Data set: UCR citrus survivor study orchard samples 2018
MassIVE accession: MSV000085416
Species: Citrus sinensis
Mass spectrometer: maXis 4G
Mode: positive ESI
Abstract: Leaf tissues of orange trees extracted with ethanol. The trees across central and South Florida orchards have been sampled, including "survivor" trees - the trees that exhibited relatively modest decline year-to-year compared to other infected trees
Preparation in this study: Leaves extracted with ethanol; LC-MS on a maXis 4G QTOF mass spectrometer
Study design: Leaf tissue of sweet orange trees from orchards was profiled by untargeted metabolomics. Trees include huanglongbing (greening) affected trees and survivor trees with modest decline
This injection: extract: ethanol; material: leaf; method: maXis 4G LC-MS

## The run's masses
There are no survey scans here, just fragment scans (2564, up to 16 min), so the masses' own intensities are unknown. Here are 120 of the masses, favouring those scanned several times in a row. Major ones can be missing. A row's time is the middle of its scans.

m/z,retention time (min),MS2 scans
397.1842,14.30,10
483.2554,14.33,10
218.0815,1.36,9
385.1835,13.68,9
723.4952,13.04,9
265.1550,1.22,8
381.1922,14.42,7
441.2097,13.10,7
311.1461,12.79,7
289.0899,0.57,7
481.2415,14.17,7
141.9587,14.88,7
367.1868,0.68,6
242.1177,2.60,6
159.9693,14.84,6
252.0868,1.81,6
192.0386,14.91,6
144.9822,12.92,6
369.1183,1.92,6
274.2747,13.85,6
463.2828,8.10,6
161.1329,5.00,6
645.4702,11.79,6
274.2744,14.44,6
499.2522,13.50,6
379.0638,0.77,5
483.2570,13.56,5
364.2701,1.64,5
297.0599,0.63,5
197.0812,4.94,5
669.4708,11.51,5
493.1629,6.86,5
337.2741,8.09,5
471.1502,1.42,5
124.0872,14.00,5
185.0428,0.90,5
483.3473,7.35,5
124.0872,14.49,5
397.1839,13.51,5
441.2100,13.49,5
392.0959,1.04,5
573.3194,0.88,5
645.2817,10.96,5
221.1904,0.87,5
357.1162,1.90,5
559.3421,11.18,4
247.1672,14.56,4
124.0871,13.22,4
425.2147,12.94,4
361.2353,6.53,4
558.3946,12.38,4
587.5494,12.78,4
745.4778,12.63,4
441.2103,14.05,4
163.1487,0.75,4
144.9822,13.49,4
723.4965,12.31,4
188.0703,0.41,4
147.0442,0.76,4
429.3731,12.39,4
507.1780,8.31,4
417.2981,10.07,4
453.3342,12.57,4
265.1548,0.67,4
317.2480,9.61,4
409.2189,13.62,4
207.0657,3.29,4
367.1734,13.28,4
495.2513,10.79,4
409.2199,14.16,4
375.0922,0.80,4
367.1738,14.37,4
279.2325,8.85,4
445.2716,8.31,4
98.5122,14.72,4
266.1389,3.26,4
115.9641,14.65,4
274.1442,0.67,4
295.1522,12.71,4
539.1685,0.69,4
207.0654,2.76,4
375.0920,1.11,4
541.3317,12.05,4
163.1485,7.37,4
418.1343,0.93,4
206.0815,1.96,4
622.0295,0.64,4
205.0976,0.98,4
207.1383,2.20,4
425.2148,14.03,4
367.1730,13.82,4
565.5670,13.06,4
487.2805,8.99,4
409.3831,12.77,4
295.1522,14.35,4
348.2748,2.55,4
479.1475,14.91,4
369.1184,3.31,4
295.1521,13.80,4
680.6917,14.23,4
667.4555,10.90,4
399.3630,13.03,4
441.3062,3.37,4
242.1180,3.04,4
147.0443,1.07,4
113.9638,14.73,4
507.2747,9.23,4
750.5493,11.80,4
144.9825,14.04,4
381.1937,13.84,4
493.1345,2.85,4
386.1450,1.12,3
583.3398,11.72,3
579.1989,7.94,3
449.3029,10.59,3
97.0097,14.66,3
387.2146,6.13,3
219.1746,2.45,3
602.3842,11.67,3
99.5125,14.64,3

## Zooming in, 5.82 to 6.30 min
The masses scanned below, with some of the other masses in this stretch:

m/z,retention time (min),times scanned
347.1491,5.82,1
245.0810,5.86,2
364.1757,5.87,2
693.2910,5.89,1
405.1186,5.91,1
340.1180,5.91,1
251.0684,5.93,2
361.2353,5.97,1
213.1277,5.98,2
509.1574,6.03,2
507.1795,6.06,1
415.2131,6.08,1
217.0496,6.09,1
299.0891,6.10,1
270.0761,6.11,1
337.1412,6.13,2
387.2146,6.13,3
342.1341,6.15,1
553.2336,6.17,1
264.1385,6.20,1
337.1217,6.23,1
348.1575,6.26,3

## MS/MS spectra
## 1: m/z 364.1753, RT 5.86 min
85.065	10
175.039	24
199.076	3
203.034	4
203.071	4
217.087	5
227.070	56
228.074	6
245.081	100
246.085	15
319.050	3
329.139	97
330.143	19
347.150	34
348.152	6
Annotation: Tentatively CC(C)CC(=O)OC1C(O)c2c(ccc3ccc(=O)oc23)OC1(C)C or a related isomer (C19H22O6, [M+NH4]+). Estimated probability 0.51.
Peaks: 85.065: C5H9O+; 175.039: C10H7O3+; 203.071: C12H11O3+; 217.087: C13H13O3+; 245.081: C14H13O4+; 329.139: C19H21O5+ (H2O + NH3 lost); 347.150: C19H23O6+ (NH3 lost)
Possible structures for C19H22O6 [M+NH4]+ (probability): CC(C)CC(=O)OC1C(O)c2c(ccc3ccc(=O)oc23)OC1(C)C: 34%; CC(C)CC(=O)OC1c2c(ccc3ccc(=O)oc23)OC(C)(C)C1O: 8%; CCC(C)C(=O)OC1C(O)c2c(ccc3ccc(=O)oc23)OC1(C)C: 6%; CCC(C)C(=O)OC1c2c(ccc3ccc(=O)oc23)OC(C)(C)C1O: 3%; not listed: 49%

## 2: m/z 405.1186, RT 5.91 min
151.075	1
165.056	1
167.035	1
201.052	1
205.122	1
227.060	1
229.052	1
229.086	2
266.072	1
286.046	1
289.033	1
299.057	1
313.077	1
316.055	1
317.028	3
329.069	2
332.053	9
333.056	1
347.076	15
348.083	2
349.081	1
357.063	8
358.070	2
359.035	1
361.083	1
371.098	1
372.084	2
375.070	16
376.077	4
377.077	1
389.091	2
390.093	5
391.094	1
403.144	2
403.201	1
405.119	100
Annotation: Composition C20H21O9+; not identified further.

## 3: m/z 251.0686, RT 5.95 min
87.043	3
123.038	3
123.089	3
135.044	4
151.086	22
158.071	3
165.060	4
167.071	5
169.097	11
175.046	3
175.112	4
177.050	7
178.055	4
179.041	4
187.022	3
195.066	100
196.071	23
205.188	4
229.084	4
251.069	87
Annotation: Ion formula probably C14H12NaO3+. This ion alone may not settle the call. Much of the strong signal is not assigned to this ion.

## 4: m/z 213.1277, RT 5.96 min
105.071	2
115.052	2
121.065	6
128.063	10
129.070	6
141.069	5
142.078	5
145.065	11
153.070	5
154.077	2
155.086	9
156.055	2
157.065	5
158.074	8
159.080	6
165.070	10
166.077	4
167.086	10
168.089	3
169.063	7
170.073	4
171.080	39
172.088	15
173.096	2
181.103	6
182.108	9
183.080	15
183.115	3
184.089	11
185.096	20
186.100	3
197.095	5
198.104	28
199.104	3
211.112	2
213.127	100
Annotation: Composition C15H17O+; not identified further. Estimated probability 1.00.
Peaks: 105.071: C8H9+; 121.065: C8H9O+ (C7H8 lost); 128.063: C10H8+•; 129.070: C10H9+ (C5H8O lost); 142.078: C11H10+•; 145.065: C10H9O+ (C5H8 lost); 153.070: C12H9+ (C3H8O lost); 155.086: C12H11+ (C3H6O lost); 157.065: C11H9O+ (C4H8 lost); 158.074: C11H10O+•; 159.080: C11H11O+ (C4H6 lost); 165.070: C13H9+; 167.086: C13H11+ (C2H6O lost); 170.073: C12H10O+•; 171.080: C12H11O+ (C3H6 lost); 172.088: C12H12O+•; 173.096: C12H13O+ (C3H4 lost); 182.108: C14H14+•; 183.080: C13H11O+ (C2H6 lost); 184.089: C13H12O+•; 185.096: C13H13O+ (C2H4 lost); 198.104: C14H14O+•; 213.127: C15H17O+ precursor

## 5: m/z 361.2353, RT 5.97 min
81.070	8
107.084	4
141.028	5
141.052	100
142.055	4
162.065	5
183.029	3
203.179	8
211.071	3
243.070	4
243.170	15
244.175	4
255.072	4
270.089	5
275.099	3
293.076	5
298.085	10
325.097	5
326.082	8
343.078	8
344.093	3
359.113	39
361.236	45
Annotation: Ion formula probably C20H34NaO4+. Estimated probability 0.86. Likely class: Prenol lipids.
Peaks: 81.070: C6H9+; 141.052: C5H10NaO3+; 203.179: C15H23+; 361.236: C20H34NaO4+ precursor
Possible structures for C20H34O4 [M+Na]+ (probability): aphidicolin, CC1(CO)C(O)CCC2(C)C1CCC1CC3CC12CCC3(O)CO: 7%; C=CC(C)(O)CCC=C(CCC=C(C)C)COC(=O)CC(C)(C)O: 4%; not listed: 89%

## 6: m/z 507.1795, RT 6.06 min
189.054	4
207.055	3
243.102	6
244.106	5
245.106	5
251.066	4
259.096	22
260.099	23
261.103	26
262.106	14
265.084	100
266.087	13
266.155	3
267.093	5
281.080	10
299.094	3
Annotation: Ion formula probably C30H28NaO6+. Estimated probability 0.53.
Peaks: 243.102: C15H15O3+; 265.084: C15H14NaO3+; 281.080: C15H14NaO4+

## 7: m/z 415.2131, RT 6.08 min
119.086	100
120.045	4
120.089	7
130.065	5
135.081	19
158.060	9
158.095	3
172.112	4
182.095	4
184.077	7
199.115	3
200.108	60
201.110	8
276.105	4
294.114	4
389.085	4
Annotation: Tentatively Dimethyldibenzylidene sorbitol, Cc1ccc(C2OC3COC(c4ccc(C)c(C)c4)OC3C(C(O)CO)O2)cc1C or a related isomer (C24H30O6, [M+H]+). Estimated probability 0.58.
Peaks: 119.086: C9H11+; 135.081: C9H11O+
Possible structures for C24H30O6 [M+H]+ (probability): Dimethyldibenzylidene sorbitol, Cc1ccc(C2OC3COC(c4ccc(C)c(C)c4)OC3C(C(O)CO)O2)cc1C: 13%; CCc1ccc(C2OC3COC(c4ccc(CC)cc4)OC3C(C(O)CO)O2)cc1: 3%; Cc1ccc(C2OCC(C(O)C(O)C3COC(c4ccc(C)c(C)c4)O3)O2)cc1C: 3%; not listed: 81%

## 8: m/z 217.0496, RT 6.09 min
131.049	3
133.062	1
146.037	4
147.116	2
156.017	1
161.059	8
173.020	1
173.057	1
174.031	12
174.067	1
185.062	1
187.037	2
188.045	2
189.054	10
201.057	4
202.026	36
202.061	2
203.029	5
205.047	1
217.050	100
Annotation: Tentatively Bergapten, COc1c2ccoc2cc2oc(=O)ccc12 or a related isomer (C12H8O4, [M+H]+). Estimated probability 0.69. Likely class: Coumarins and derivatives. A better scan would help confirm this.
Peaks: 131.049: C9H7O+ (C3H2O3 lost); 174.031: C10H6O3+•; 189.054: C11H9O3+ (CO lost); 202.026: C11H6O4+•; 217.050: C12H9O4+ precursor
Possible structures for C12H8O4 [M+H]+ (probability): Bergapten, COc1c2ccoc2cc2oc(=O)ccc12: 41%; methoxsalen, COc1c2occc2cc2ccc(=O)oc12: 5%; 4-methoxyfuro[2,3-f]chromen-7-one, COc1cc2oc(=O)ccc2c2occc12: 5%; not listed: 49%

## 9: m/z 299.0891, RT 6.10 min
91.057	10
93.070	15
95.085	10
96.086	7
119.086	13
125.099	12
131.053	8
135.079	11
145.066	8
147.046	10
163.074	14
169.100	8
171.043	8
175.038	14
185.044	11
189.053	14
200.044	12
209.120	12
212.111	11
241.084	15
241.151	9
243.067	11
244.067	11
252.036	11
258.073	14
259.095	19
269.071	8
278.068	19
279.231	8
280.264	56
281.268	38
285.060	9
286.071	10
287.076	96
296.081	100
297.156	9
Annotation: Ion formula probably C15H16NaO5+. Much of the strong signal is not assigned to this ion.

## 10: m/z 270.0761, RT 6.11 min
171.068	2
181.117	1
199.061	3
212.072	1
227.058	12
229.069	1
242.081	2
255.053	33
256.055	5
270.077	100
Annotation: Likely formula C15H11NO4 ([M+H]+, ion C15H12NO4+). Estimated probability 0.84.
Peaks: 227.058: C13H9NO3+•; 242.081: C14H12NO3+ (CO lost); 255.053: C14H9NO4+•; 270.077: C15H12NO4+ precursor

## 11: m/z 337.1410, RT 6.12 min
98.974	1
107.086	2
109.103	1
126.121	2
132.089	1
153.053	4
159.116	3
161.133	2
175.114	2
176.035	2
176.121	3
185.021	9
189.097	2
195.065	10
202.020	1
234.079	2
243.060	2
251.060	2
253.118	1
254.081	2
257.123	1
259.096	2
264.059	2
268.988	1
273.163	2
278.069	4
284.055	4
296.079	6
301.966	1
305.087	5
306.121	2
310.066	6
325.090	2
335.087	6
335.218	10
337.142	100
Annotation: Ion formula probably C19H22NaO4+.

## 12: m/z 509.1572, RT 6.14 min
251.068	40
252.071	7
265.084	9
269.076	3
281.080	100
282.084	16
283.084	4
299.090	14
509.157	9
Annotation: Likely formula C29H26O7 ([M+Na]+, ion C29H26NaO7+). A better scan would help confirm this. Estimated probability 0.86.
Peaks: 251.068: C14H12NaO3+; 265.084: C15H14NaO3+; 281.080: C15H14NaO4+; 299.090: C15H16NaO5+; 509.157: C29H26NaO7+ precursor

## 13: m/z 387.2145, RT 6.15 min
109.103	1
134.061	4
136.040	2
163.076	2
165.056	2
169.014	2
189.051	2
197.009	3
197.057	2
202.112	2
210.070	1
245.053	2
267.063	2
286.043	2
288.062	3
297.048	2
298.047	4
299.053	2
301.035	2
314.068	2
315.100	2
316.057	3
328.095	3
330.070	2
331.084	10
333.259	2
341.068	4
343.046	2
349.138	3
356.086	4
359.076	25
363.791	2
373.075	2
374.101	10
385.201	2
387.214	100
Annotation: Ion formula probably C21H32NaO5+. A better scan would help confirm this.

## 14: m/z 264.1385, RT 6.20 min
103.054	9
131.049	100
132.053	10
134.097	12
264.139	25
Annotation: Likely formula C18H17NO ([M+H]+, ion C18H18NO+). Estimated probability 0.88.
Peaks: 103.054: C8H7+; 131.049: C9H7O+; 134.097: C9H12N+; 264.139: C18H18NO+ precursor
Possible structures for C18H17NO [M+H]+ (probability): N-methyl-3-phenyl-N-[(Z)-2-phenylethenyl]prop-2-enamide, CN(C=Cc1ccccc1)C(=O)C=Cc1ccccc1: 49%; not listed: 51%

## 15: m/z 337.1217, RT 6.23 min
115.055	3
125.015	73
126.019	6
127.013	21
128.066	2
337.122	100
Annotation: [M+H]+ of C19H17ClN4, probably Fenbuconazole, N#CC(CCc1ccc(Cl)cc1)(Cn1cncn1)c1ccccc1. A better scan would help confirm this. Estimated probability 0.77.
Peaks: 125.015: C7H6Cl+ chlorobenzyl; 337.122: C19H18ClN4+ precursor
Possible structures for C19H17ClN4 [M+H]+ (probability): Fenbuconazole, N#CC(CCc1ccc(Cl)cc1)(Cn1cncn1)c1ccccc1: 77%; not listed: 23%

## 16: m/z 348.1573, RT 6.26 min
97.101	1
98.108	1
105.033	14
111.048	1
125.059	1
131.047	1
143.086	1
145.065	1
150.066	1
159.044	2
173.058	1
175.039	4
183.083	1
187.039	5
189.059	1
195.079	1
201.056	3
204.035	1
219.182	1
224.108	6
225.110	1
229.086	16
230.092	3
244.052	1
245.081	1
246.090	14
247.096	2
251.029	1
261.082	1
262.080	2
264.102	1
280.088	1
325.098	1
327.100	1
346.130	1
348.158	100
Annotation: Ion formula probably C20H23NNaO3+. Estimated probability 0.83.
Peaks: 97.101: C7H13+; 105.033: C7H5O+; 125.059: C7H9O2+; 131.047: C7H8NaO+; 143.086: C11H11+; 145.065: C10H9O+; 159.044: C10H7O2+; 173.058: C9H10NaO2+; 175.039: C10H7O3+; 187.039: C11H7O3+; 195.079: C12H12NaO+; 201.056: C12H9O3+; 224.108: C15H14NO+; 229.086: C14H13O3+; 246.090: C15H13NNaO+; 247.096: C15H14NNaO+•; 264.102: C17H14NO2+; 348.158: C20H23NNaO3+ precursor

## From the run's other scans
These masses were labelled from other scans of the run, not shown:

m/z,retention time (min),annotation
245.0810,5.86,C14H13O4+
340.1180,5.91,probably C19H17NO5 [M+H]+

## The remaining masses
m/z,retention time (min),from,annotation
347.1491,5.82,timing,probably [M+H]+ of the molecule that gives 364.1757 (C19H22O6)
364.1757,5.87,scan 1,"tentatively CC(C)CC(=O)OC1C(O)c2c(ccc3ccc(=O)oc23)OC1(C)C or an isomer, C19H22O6 [M+NH4]+"
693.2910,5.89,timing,probably [2M+H]+ of the molecule that gives 364.1757 (C19H22O6)
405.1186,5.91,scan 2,probably C20H21O9+
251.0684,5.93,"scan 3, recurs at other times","tentatively C14H12NaO3+ (the spectrum may be mixed) (perhaps background, or a peak's tail)"
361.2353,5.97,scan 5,tentatively C20H34NaO4+
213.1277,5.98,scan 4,C15H17O+
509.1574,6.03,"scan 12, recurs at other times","probably C29H26O7 [M+Na]+ (perhaps background, or a peak's tail)"
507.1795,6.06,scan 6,tentatively C30H28NaO6+
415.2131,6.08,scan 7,"tentatively Dimethyldibenzylidene sorbitol or an isomer, C24H30O6 [M+H]+"
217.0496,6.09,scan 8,"tentatively Bergapten or an isomer, C12H8O4 [M+H]+"
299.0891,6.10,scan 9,tentatively C15H16NaO5+ (the spectrum may be mixed)
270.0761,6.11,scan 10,probably C15H11NO4 [M+H]+
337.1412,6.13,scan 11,tentatively C19H22NaO4+
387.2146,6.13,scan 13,tentatively C21H32NaO5+
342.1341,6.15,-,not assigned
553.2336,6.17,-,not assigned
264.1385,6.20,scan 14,probably C18H17NO [M+H]+
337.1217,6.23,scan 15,"likely Fenbuconazole, C19H17ClN4 [M+H]+"
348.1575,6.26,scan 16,tentatively C20H23NNaO3+

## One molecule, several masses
- At 5.87 min, 3 masses probably come from one molecule, tentatively CC(C)CC(=O)OC1C(O)c2c(ccc3ccc(=O)oc23)OC1(C)C or an isomer (C19H22O6): 364.1757 [M+NH4]+, 347.1491 [M+H]+ and 693.2910 [2M+H]+.